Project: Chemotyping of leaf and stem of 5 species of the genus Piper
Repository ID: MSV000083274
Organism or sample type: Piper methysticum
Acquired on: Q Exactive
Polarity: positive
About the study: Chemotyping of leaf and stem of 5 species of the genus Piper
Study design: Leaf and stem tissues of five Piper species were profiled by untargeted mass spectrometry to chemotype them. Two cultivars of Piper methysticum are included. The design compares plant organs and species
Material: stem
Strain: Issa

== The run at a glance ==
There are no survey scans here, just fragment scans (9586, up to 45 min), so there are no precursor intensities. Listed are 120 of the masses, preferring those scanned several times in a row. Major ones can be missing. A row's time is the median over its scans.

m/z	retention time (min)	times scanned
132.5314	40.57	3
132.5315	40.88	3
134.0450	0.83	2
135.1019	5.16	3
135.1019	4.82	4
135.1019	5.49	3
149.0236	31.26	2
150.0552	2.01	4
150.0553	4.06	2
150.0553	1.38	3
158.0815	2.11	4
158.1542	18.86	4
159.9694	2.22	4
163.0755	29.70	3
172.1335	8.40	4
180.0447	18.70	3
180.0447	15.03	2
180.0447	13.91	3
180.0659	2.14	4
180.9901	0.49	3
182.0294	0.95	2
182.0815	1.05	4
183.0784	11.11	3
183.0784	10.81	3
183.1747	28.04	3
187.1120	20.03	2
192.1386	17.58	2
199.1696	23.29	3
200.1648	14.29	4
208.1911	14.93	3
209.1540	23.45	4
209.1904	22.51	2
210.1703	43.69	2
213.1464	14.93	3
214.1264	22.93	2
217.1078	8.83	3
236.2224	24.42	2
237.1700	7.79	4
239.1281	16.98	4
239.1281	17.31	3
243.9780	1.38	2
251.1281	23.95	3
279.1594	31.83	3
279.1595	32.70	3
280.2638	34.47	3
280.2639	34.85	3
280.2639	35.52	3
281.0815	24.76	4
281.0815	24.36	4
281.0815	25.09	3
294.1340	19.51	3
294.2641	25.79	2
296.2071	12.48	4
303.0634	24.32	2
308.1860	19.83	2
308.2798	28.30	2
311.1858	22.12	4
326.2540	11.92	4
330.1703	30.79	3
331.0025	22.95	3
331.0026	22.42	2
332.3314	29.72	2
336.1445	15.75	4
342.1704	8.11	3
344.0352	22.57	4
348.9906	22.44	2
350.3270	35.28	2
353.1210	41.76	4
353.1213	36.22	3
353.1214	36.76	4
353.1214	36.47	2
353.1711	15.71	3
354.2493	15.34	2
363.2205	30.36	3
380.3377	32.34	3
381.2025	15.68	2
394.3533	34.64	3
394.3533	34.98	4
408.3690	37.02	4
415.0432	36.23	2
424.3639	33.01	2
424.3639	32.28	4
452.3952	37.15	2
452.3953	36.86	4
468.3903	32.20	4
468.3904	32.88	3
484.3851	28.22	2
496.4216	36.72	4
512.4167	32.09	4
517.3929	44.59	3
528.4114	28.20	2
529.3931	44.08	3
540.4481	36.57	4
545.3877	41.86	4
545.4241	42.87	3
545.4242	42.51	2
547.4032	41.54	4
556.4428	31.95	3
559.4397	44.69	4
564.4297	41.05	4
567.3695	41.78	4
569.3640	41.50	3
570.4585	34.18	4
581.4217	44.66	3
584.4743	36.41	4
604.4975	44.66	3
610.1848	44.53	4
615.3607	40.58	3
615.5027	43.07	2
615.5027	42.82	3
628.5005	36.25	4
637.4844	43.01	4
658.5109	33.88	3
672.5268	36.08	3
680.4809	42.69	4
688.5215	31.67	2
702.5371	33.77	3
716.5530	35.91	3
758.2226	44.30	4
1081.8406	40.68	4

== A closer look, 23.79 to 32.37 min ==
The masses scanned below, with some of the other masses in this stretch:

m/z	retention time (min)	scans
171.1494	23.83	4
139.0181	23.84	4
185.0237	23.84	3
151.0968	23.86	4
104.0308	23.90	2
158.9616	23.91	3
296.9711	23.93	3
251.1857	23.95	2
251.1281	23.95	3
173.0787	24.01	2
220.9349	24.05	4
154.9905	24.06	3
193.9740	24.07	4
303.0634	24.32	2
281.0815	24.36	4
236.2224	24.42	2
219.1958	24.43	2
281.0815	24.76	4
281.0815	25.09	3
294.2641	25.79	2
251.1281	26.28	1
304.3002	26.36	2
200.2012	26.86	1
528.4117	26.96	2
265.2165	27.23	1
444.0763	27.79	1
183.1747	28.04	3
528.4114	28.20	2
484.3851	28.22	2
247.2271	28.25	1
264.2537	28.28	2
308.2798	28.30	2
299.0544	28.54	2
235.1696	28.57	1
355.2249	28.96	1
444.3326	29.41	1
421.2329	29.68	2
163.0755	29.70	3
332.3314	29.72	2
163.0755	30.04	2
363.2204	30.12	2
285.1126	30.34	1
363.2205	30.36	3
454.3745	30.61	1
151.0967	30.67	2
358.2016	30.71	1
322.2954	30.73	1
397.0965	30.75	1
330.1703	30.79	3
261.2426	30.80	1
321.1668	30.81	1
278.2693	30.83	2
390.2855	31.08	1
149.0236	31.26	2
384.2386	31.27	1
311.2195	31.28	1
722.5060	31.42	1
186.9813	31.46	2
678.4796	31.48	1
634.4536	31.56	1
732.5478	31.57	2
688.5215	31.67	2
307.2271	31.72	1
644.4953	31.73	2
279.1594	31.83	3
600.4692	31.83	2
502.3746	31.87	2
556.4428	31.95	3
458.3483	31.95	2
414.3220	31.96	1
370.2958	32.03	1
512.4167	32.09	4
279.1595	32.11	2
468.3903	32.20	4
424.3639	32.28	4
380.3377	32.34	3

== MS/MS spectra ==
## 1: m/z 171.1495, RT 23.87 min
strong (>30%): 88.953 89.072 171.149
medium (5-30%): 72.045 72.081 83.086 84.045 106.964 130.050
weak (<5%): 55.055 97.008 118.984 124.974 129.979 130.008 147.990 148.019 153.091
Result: Tentatively 3-Cyclohexyl-1,1-dimethylurea, CN(C)C(=O)NC1CCCCC1 (C9H18N2O, [M+H]+).
Structure candidates for C9H18N2O [M+H]+, most likely first:
3-Cyclohexyl-1,1-dimethylurea, CN(C)C(=O)NC1CCCCC1, p=52%
other, p=48%
Peaks:
171.149 C9H19N2O+ (precursor)
89.072 C3H9N2O+ loss of C6H10
84.045 C4H6NO+ loss of C5H13N
83.086 C6H11+ loss of C3H8N2O
72.081 C4H10N+ loss of C5H9NO
72.045 C3H6NO+ loss of C6H13N

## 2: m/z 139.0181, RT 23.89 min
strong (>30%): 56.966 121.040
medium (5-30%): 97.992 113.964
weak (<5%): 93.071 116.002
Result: Reads as calcium adduct ion (CaC4H7N2O+).

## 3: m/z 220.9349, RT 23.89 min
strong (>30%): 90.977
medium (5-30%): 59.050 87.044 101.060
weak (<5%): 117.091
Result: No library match. No formula scored well.

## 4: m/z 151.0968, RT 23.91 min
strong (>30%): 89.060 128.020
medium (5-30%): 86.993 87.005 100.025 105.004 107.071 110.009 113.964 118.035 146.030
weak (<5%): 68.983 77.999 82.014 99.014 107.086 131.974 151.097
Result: Tentatively Triethylene glycol, OCCOCCOCCO or a related isomer (C6H14O4, [M+H]+). Some main peaks are unassigned, so the spectrum may be mixed.

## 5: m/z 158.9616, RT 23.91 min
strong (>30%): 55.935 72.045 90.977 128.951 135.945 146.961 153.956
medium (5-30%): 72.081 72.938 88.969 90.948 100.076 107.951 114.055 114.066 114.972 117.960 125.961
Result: Reads as salt cluster ion.

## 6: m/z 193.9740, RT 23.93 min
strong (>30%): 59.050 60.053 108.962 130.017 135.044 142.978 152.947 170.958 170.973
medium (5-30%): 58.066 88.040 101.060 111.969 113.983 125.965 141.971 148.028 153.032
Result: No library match. No formula scored well.

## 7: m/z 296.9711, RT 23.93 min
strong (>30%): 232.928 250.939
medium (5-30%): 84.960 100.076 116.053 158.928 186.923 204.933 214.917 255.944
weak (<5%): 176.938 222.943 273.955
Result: Reads as inorganic or metal-containing ion.

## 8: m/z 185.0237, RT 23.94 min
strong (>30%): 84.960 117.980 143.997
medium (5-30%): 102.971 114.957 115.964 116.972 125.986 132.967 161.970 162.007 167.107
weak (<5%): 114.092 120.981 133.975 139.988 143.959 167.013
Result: Reads as inorganic or metal-containing ion.

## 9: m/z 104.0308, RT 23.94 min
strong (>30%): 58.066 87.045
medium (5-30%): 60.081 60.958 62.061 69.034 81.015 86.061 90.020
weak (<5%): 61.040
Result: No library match. No formula scored well.

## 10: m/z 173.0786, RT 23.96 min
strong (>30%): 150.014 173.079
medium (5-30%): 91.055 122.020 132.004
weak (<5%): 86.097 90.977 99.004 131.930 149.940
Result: Ion formula C6H14NaO4+; adduct and structure open. This ion alone may not settle the call. Some main peaks are unassigned, so the spectrum may be mixed.

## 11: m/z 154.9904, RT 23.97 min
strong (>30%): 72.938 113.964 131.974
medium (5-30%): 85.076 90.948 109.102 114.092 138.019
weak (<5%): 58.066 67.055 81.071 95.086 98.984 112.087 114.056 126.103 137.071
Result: Reads as iron adduct ion (FeC4H7N2O+).

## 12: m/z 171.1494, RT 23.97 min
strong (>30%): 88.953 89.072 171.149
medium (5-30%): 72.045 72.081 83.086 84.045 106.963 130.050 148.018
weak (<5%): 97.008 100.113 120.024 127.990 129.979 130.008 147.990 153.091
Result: Tentatively 3-Cyclohexyl-1,1-dimethylurea, CN(C)C(=O)NC1CCCCC1 (C9H18N2O, [M+H]+).
Structure candidates for C9H18N2O [M+H]+, most likely first:
3-Cyclohexyl-1,1-dimethylurea, CN(C)C(=O)NC1CCCCC1, p=52%
other, p=48%
Peaks:
171.149 C9H19N2O+ (precursor)
89.072 C3H9N2O+ loss of C6H10
84.045 C4H6NO+ loss of C5H13N
83.086 C6H11+ loss of C3H8N2O
72.081 C4H10N+ loss of C5H9NO
72.045 C3H6NO+ loss of C6H13N

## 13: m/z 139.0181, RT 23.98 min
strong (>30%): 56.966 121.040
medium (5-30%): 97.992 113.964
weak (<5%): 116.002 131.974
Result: Reads as calcium adduct ion (CaC4H7N2O+).

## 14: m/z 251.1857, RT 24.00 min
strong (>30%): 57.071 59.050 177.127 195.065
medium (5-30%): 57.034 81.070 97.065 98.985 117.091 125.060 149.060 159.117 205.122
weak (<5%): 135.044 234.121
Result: Likely formula C12H26O5 ([M+H]+, ion C12H27O5+). Class: Organooxygen compounds.
Peaks:
125.060 C7H9O2+
117.091 C6H13O2+
97.065 C6H9O+
81.070 C6H9+
59.050 C3H7O+
57.071 C4H9+
57.034 C3H5O+

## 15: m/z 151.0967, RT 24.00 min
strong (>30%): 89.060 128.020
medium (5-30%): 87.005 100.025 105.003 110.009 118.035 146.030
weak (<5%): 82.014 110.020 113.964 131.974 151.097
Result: [M+H]+ of C6H14O4, probably Triethylene glycol, OCCOCCOCCO. Class: Organooxygen compounds.
Structure candidates for C6H14O4 [M+H]+, most likely first:
Triethylene glycol, OCCOCCOCCO, p=79%
other, p=21%
Peaks:
151.097 C6H15O4+ (precursor)
89.060 C4H9O2+ (*CCOCCO)

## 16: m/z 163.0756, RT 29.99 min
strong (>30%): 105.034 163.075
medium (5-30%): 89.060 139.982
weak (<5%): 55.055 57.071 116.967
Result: Ion formula C10H11O2+; adduct and structure open.
Peaks:
163.075 C10H11O2+ (precursor)
105.034 C7H5O+ loss of C3H6O

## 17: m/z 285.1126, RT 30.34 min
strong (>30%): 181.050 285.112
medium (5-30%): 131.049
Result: Likely formula C17H16O4 ([M+H]+, ion C17H17O4+). Class: Flavonoids.
Peaks:
285.112 C17H17O4+ (precursor)
181.050 C9H9O4+
131.049 C9H7O+

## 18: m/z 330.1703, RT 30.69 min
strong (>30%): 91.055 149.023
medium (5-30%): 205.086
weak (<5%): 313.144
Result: [M+NH4]+ of C19H20O4: Benzyl butyl phthalate, CCCCOC(=O)c1ccccc1C(=O)OCc1ccccc1, or an isomer much like it. Class: Benzene and substituted derivatives.
Peaks:
313.144 C19H21O4+ loss of NH3
205.086 C12H13O3+
149.023 C8H5O3+
91.055 C7H7+

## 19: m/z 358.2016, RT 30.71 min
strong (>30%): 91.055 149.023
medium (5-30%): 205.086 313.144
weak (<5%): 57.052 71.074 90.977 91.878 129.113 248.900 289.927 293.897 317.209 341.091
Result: Likely formula C21H24O4 ([M+NH4]+, ion C21H28NO4+). Class: Benzene and substituted derivatives.
Structure candidates for C21H24O4 [M+NH4]+, most likely first:
1-O-butyl 2-O-(1-phenylpropyl) benzene-1,2-dicarboxylate, CCCCOC(=O)c1ccccc1C(=O)OC(CC)c1ccccc1, p=11%
1-O-butyl 2-O-(3-phenylpropyl) benzene-1,2-dicarboxylate, CCCCOC(=O)c1ccccc1C(=O)OCCCc1ccccc1, p=6%
1-O-butyl 3-O-(3-phenylpropyl) benzene-1,3-dicarboxylate, CCCCOC(=O)c1cccc(C(=O)OCCCc2ccccc2)c1, p=3%
other, p=80%
Peaks:
313.144 C19H21O4+ loss of C2H7N
205.086 C12H13O3+
149.023 C8H5O3+
91.055 C7H7+

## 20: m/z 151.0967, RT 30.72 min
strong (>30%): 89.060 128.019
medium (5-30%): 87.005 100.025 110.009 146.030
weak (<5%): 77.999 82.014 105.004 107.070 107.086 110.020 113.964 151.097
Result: Ion formula C6H15O4+; adduct and structure open. Class: Organooxygen compounds. May be an in-source fragment.
Peaks:
151.097 C6H15O4+ (precursor)
89.060 C4H9O2+ loss of C2H6O2

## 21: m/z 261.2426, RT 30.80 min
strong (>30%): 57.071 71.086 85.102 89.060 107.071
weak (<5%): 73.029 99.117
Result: [M+H]+ of C15H32O3; probably 2-(2-undecoxyethoxy)ethanol, CCCCCCCCCCCOCCOCCO or a near isomer. Class: Organooxygen compounds.
Peaks:
107.071 C4H11O3+
85.102 C6H13+
71.086 C5H11+
57.071 C4H9+

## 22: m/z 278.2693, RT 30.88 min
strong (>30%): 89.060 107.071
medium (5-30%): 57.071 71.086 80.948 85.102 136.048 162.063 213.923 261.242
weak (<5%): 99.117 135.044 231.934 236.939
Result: Appears at about the same time as scan 21, and together they fit one molecule, C15H32O3, as [M+H]+ there and [M+NH4]+ here. So this ion is probably C15H36NO3+.
Structure candidates for C15H32O3 [M+NH4]+, most likely first:
2-(2-undecoxyethoxy)ethanol, CCCCCCCCCCCOCCOCCO, p=40%
2-[2-(9-methyldecoxy)ethoxy]ethanol, CC(C)CCCCCCCCOCCOCCO, p=5%
other, p=55%
Peaks:
261.242 C15H33O3+ loss of NH3
107.071 C4H11O3+
85.102 C6H13+
71.086 C5H11+
57.071 C4H9+

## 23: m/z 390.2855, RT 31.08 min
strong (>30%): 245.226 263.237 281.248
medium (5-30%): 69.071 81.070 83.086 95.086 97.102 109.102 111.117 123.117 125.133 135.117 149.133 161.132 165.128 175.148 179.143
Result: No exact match. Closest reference: bempedoic acid, CC(C)(CCCCCC(O)CCCCCC(C)(C)C(=O)O)C(=O)O ([M+NH4]+ 362.2901), shifted by +27.9949 (+CO). So [M+NH4]+ of C20H36O6. The link is tentative.
Peaks:
281.248 C18H33O2+
263.237 C18H31O+
245.226 C18H29+
179.143 C12H19O+
165.128 C11H17O+
149.133 C11H17+
135.117 C10H15+
125.133 C9H17+
123.117 C9H15+
111.117 C8H15+
109.102 C8H13+
97.102 C7H13+
95.086 C7H11+
83.086 C6H11+
81.070 C6H9+
69.071 C5H9+

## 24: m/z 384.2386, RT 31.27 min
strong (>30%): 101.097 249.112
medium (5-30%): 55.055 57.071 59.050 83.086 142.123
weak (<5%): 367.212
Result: Ion formula C20H34NO6+; adduct and structure open. Class: Benzene and substituted derivatives.
Peaks:
101.097 C6H13O+
83.086 C6H11+
59.050 C3H7O+
57.071 C4H9+
55.055 C4H7+

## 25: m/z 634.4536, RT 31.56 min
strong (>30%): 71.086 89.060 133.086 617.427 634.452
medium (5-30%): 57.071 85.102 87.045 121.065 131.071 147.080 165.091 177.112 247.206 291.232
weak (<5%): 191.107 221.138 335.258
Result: Neutral formula C33H60O10 ([M+NH4]+); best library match Nonoxynol-9, SMILES CCCCCCCCCc1ccc(OCCOCCOCCOCCOCCOCCOCCOCCOCCO)cc1. Regioisomers cannot be ruled out by MS2. Compound class: Benzenoids / Phenol ethers.
Peaks:
634.452 C33H64NO10+ (precursor)
617.427 C33H61O10+ loss of NH3
335.258 C21H35O3+ (*CCOCCOCCOc1ccc(CCCCCCCCC)cc1)
291.232 C19H31O2+ (*CCOCCOc1ccc(CCCCCCCCC)cc1)
247.206 C17H27O+ (*CCOc1ccc(CCCCCCCCC)cc1)
221.138 C10H21O5+ (*CCOCCOCCOCCOCCO)
191.107 C12H15O2+
177.112 C8H17O4+ (*CCOCCOCCOCCO)
165.091 C10H13O2+
147.080 C10H11O+
133.086 C6H13O3+ (*CCOCCOCCO)
131.071 C6H11O3+
121.065 C8H9O+
89.060 C4H9O2+ (*CCOCCO)
87.045 C4H7O2+
85.102 C6H13+ (*CCCCCC)
71.086 C5H11+ (*CCCCC)
57.071 C4H9+ (*CCCC)

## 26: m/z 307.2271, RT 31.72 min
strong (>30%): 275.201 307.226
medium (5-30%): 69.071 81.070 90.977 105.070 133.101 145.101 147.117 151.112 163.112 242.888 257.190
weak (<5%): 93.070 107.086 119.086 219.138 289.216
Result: Ion formula C19H31O3+; adduct and structure open.
Peaks:
307.226 C19H31O3+ (precursor)
289.216 C19H29O2+ loss of H2O
275.201 C18H27O2+ loss of CH4O
257.190 C18H25O+
163.112 C11H15O+
151.112 C10H15O+
147.117 C11H15+
145.101 C11H13+
133.101 C10H13+
119.086 C9H11+
107.086 C8H11+
105.070 C8H9+
93.070 C7H9+
81.070 C6H9+
69.071 C5H9+

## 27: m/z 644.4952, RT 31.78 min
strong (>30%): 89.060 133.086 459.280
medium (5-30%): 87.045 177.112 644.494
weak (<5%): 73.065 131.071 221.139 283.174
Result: Likely formula C32H66O11 ([M+NH4]+, ion C32H70NO11+). Class: Organooxygen compounds.
Structure candidates for C32H66O11 [M+NH4]+, most likely first:
CCCCCCCCCCCCOCCOCCOCCOCCOCCOCCOCCOCCOCCOCCO, p=37%
CC(C)CC(C)CC(CC(C)C)OCCOCCOCCOCCOCCOCCOCCOCCOCCOCCO, p=6%
CCCCCCCCCCC(C)OCCOCCOCCOCCOCCOCCOCCOCCOCCOCCO (in silico), p=4%
other, p=53%
Peaks:
644.494 C32H70NO11+ (precursor)
459.280 C20H43O11+
221.139 C10H21O5+
177.112 C8H17O4+
133.086 C6H13O3+
89.060 C4H9O2+
87.045 C4H7O2+

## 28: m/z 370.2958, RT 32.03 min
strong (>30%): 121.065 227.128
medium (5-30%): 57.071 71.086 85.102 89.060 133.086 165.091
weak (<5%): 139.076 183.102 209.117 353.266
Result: Likely formula C21H36O4 ([M+NH4]+, ion C21H40NO4+). Class: Phenol ethers.
Structure candidates for C21H36O4 [M+NH4]+, most likely first:
CCCCCCC(C)(C)c1ccc(OCCOCCOCCO)cc1, p=29%
other, p=71%
Peaks:
227.128 C12H19O4+
165.091 C10H13O2+
139.076 C8H11O2+
121.065 C8H9O+
85.102 C6H13+
71.086 C5H11+
57.071 C4H9+

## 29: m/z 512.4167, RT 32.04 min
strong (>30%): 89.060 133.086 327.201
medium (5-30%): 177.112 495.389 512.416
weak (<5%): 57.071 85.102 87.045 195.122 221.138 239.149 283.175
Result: Likely formula C26H54O8 ([M+NH4]+, ion C26H58NO8+). Class: Organooxygen compounds.
Peaks:
512.416 C26H58NO8+ (precursor)
495.389 C26H55O8+ loss of NH3
327.201 C14H31O8+
177.112 C8H17O4+
133.086 C6H13O3+
89.060 C4H9O2+

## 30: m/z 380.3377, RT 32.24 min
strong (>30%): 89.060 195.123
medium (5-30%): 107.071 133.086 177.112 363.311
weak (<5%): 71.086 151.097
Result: Tentatively 3,6,9,12-Tetraoxatetracosan-1-ol, CCCCCCCCCCCCOCCOCCOCCOCCO or a related isomer (C20H42O5, [M+NH4]+). Class: Organooxygen compounds.
Peaks:
363.311 C20H43O5+ loss of NH3
195.123 C8H19O5+
151.097 C6H15O4+
107.071 C4H11O3+

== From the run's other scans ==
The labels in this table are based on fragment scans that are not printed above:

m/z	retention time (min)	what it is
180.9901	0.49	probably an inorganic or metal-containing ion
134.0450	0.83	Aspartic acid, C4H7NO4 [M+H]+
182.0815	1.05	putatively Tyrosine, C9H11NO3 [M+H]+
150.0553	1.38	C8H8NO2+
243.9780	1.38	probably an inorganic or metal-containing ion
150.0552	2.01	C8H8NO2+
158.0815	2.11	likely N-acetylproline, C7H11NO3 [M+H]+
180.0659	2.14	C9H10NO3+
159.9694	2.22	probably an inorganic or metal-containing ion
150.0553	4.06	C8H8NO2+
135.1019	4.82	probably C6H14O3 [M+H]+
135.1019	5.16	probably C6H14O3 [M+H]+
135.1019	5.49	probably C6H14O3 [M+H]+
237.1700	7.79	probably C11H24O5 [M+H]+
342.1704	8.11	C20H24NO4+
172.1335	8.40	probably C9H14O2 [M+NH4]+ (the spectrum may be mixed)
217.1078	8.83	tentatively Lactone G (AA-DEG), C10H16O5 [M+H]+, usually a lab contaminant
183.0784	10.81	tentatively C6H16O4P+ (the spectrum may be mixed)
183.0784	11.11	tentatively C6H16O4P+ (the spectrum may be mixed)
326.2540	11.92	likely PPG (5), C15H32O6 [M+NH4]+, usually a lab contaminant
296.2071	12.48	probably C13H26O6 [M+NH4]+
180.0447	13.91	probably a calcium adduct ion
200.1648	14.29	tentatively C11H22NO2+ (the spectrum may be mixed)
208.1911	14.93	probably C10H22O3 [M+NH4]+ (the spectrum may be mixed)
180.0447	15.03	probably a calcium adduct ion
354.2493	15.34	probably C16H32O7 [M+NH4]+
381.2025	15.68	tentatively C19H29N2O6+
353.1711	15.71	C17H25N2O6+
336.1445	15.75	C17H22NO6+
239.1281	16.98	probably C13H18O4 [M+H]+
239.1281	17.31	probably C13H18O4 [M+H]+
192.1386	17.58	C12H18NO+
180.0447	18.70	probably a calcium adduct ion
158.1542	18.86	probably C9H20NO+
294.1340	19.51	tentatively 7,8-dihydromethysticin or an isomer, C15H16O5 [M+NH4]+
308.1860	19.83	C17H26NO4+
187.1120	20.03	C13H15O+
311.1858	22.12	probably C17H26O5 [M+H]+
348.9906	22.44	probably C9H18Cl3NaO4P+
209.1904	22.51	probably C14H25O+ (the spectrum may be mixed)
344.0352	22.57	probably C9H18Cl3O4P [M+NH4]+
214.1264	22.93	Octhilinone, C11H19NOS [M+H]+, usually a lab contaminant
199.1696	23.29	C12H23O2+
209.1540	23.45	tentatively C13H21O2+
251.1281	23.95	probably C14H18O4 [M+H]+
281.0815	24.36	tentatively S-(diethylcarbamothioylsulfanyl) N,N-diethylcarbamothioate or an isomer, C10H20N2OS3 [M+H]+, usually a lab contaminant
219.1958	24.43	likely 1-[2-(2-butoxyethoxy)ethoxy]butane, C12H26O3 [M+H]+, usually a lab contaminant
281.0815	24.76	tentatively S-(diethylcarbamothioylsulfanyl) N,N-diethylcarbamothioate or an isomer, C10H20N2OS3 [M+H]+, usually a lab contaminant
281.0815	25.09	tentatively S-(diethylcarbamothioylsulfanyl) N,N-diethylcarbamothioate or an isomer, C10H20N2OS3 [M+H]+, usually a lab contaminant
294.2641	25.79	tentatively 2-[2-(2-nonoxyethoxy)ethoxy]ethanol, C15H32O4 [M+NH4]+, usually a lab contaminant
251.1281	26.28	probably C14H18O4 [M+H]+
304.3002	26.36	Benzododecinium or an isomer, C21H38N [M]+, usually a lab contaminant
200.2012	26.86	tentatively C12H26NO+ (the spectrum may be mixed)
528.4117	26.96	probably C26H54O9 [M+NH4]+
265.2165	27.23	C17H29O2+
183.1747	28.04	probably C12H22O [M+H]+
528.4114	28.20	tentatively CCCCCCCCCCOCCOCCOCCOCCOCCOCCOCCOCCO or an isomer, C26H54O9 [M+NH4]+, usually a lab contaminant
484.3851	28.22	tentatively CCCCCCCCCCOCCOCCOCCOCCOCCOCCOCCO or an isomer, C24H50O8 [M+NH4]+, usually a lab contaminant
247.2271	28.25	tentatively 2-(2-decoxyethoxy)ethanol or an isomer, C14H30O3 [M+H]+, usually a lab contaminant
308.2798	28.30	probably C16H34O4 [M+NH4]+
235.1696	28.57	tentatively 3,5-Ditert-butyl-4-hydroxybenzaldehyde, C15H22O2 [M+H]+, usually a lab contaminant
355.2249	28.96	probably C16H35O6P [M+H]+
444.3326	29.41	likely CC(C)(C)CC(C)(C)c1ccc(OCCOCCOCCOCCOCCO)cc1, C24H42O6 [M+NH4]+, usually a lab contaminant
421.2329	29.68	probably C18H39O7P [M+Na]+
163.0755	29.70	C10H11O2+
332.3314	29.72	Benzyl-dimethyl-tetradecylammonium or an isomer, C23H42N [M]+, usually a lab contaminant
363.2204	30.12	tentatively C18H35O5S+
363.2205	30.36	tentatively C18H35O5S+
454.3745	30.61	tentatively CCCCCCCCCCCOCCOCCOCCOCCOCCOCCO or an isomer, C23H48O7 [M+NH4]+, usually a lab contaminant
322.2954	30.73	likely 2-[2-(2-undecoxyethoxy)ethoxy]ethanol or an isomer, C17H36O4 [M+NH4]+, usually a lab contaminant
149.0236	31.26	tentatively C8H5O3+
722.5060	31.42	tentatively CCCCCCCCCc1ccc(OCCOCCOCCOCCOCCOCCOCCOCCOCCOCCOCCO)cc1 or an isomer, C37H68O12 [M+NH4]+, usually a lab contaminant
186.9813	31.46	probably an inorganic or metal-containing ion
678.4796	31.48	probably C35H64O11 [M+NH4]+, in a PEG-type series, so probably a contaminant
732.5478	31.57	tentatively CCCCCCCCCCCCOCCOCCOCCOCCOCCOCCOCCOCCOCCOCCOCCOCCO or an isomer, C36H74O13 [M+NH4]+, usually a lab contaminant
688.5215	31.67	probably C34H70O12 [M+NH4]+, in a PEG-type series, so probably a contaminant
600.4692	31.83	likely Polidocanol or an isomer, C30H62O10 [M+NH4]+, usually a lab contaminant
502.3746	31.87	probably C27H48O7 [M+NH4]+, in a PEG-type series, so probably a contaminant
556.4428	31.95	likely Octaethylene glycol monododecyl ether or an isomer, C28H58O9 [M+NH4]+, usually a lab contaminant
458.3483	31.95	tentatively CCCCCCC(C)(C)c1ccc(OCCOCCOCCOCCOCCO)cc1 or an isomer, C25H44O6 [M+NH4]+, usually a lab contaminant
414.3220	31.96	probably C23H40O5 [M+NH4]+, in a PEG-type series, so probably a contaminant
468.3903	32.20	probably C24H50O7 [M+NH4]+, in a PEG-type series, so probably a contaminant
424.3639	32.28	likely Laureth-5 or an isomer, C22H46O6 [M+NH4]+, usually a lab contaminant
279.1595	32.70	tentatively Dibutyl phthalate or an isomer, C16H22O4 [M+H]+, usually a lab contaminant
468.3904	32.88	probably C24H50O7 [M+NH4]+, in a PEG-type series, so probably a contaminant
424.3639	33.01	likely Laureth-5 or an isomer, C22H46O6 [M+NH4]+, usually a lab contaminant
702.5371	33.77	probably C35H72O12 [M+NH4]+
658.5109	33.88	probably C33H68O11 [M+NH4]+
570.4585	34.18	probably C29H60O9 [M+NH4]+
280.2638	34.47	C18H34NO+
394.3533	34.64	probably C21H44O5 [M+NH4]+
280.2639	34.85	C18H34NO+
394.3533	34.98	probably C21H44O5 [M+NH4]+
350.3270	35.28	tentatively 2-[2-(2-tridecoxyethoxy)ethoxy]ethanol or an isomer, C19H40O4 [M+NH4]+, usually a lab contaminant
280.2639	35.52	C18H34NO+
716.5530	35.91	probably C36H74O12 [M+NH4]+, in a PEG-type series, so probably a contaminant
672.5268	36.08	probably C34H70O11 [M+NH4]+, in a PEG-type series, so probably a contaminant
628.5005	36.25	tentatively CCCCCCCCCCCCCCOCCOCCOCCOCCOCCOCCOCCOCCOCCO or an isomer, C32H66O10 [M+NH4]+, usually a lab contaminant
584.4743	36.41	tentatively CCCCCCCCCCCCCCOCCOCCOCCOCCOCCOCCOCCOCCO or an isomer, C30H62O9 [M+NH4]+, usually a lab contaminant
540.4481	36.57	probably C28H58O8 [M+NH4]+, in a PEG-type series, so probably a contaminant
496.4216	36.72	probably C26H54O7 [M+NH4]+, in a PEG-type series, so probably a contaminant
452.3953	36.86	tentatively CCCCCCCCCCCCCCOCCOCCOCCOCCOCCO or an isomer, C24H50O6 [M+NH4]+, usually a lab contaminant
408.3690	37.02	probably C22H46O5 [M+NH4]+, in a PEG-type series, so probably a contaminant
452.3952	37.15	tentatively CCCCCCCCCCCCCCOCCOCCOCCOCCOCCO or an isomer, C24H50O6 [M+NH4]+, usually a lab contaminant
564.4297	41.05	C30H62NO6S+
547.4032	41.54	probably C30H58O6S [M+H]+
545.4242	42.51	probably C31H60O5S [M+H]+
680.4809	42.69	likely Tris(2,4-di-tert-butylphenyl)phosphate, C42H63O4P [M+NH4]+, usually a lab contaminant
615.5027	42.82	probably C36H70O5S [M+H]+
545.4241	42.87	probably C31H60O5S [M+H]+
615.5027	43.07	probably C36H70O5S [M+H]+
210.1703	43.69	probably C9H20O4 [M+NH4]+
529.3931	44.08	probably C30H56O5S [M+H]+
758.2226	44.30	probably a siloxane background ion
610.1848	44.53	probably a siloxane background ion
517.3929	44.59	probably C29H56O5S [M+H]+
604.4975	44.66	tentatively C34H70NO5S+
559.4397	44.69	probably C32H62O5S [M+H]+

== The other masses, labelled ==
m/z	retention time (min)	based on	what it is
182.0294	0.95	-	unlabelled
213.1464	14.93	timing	probably [M+Na]+ of the molecule that gives 208.1911 (C10H22O3)
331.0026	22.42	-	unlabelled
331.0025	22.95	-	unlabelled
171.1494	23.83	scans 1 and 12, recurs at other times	tentatively 3-Cyclohexyl-1,1-dimethylurea, C9H18N2O [M+H]+ (perhaps background, or a peak's tail)
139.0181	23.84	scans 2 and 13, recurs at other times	probably a calcium adduct ion (perhaps background, or a peak's tail)
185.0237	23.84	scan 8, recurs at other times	probably an inorganic or metal-containing ion (perhaps background, or a peak's tail)
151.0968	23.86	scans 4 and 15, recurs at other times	likely Triethylene glycol, C6H14O4 [M+H]+, usually a lab contaminant (perhaps background, or a peak's tail)
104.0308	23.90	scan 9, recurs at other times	unlabelled (perhaps background, or a peak's tail)
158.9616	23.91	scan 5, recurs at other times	probably a salt cluster ion (perhaps background, or a peak's tail)
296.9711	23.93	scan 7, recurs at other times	probably an inorganic or metal-containing ion (perhaps background, or a peak's tail)
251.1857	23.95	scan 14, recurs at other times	probably C12H26O5 [M+H]+ (perhaps background, or a peak's tail)
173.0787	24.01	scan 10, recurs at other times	probably C6H14NaO4+ (the spectrum may be mixed) (perhaps background, or a peak's tail)
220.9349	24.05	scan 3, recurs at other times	unlabelled (perhaps background, or a peak's tail)
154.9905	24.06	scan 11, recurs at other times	probably an iron adduct ion (perhaps background, or a peak's tail)
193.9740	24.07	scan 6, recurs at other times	unlabelled (perhaps background, or a peak's tail)
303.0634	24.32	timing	probably [M+Na]+ of the molecule that gives 281.0815 (C10H20N2OS3), usually a lab contaminant
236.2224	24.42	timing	probably [M+NH4]+ of the molecule that gives 219.1958 (likely 1-[2-(2-butoxyethoxy)ethoxy]butane), usually a lab contaminant
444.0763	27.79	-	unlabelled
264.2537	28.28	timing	probably [M+NH4]+ of the molecule that gives 247.2271 (tentatively 2-(2-decoxyethoxy)ethanol or an isomer), usually a lab contaminant
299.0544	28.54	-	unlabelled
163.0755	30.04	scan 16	C10H11O2+
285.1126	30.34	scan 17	probably C17H16O4 [M+H]+
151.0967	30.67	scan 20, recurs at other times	C6H15O4+ (perhaps background, or a peak's tail)
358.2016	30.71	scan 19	probably C21H24O4 [M+NH4]+
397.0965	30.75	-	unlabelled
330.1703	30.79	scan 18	Benzyl butyl phthalate or an isomer, C19H20O4 [M+NH4]+, usually a lab contaminant
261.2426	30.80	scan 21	likely 2-(2-undecoxyethoxy)ethanol or an isomer, C15H32O3 [M+H]+, usually a lab contaminant
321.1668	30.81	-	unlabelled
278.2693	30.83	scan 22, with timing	probably [M+NH4]+ of the molecule that gives 261.2426 (likely 2-(2-undecoxyethoxy)ethanol or an isomer), usually a lab contaminant
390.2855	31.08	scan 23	probably C20H36O6 [M+NH4]+
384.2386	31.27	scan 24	C20H34NO6+
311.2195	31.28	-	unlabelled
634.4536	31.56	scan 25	putatively Nonoxynol-9, C33H60O10 [M+NH4]+, usually a lab contaminant
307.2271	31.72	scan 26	C19H31O3+
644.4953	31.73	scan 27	probably C32H66O11 [M+NH4]+, in a PEG-type series, so probably a contaminant
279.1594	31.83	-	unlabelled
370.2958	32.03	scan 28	probably C21H36O4 [M+NH4]+, in a PEG-type series, so probably a contaminant
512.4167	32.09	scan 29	probably C26H54O8 [M+NH4]+, in a PEG-type series, so probably a contaminant
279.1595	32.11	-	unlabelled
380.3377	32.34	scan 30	tentatively 3,6,9,12-Tetraoxatetracosan-1-ol or an isomer, C20H42O5 [M+NH4]+, usually a lab contaminant
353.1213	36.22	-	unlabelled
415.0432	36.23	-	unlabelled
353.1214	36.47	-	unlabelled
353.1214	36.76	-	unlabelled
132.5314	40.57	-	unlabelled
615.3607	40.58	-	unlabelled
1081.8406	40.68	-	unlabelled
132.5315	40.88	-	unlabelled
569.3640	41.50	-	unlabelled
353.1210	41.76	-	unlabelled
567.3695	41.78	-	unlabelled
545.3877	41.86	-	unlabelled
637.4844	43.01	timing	probably [M+Na]+ of the molecule that gives 615.5027 (C36H70O5S)
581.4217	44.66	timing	probably [M+Na]+ of the molecule that gives 559.4397 (C32H62O5S)

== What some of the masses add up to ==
- At 14.93 min, 2 masses probably come from one molecule, C10H22O3: 208.1911 [M+NH4]+ and 213.1464 [M+Na]+.
- At 24.36 min, 2 masses probably come from one molecule, tentatively S-(diethylcarbamothioylsulfanyl) N,N-diethylcarbamothioate or an isomer (C10H20N2OS3), usually a lab contaminant: 281.0815 [M+H]+ and 303.0634 [M+Na]+.
- At 24.43 min, 2 masses probably come from one molecule, likely 1-[2-(2-butoxyethoxy)ethoxy]butane (C12H26O3), usually a lab contaminant: 219.1958 [M+H]+ and 236.2224 [M+NH4]+.
- At 28.25 min, 2 masses probably come from one molecule, tentatively 2-(2-decoxyethoxy)ethanol or an isomer (C14H30O3), usually a lab contaminant: 247.2271 [M+H]+ and 264.2537 [M+NH4]+.
- At 30.80 min, 2 masses probably come from one molecule, likely 2-(2-undecoxyethoxy)ethanol or an isomer (C15H32O3), usually a lab contaminant: 261.2426 [M+H]+ and 278.2693 [M+NH4]+.
- At 43.07 min, 2 masses probably come from one molecule, C36H70O5S: 615.5027 [M+H]+ and 637.4844 [M+Na]+.
- At 44.69 min, 2 masses probably come from one molecule, C32H62O5S: 559.4397 [M+H]+ and 581.4217 [M+Na]+.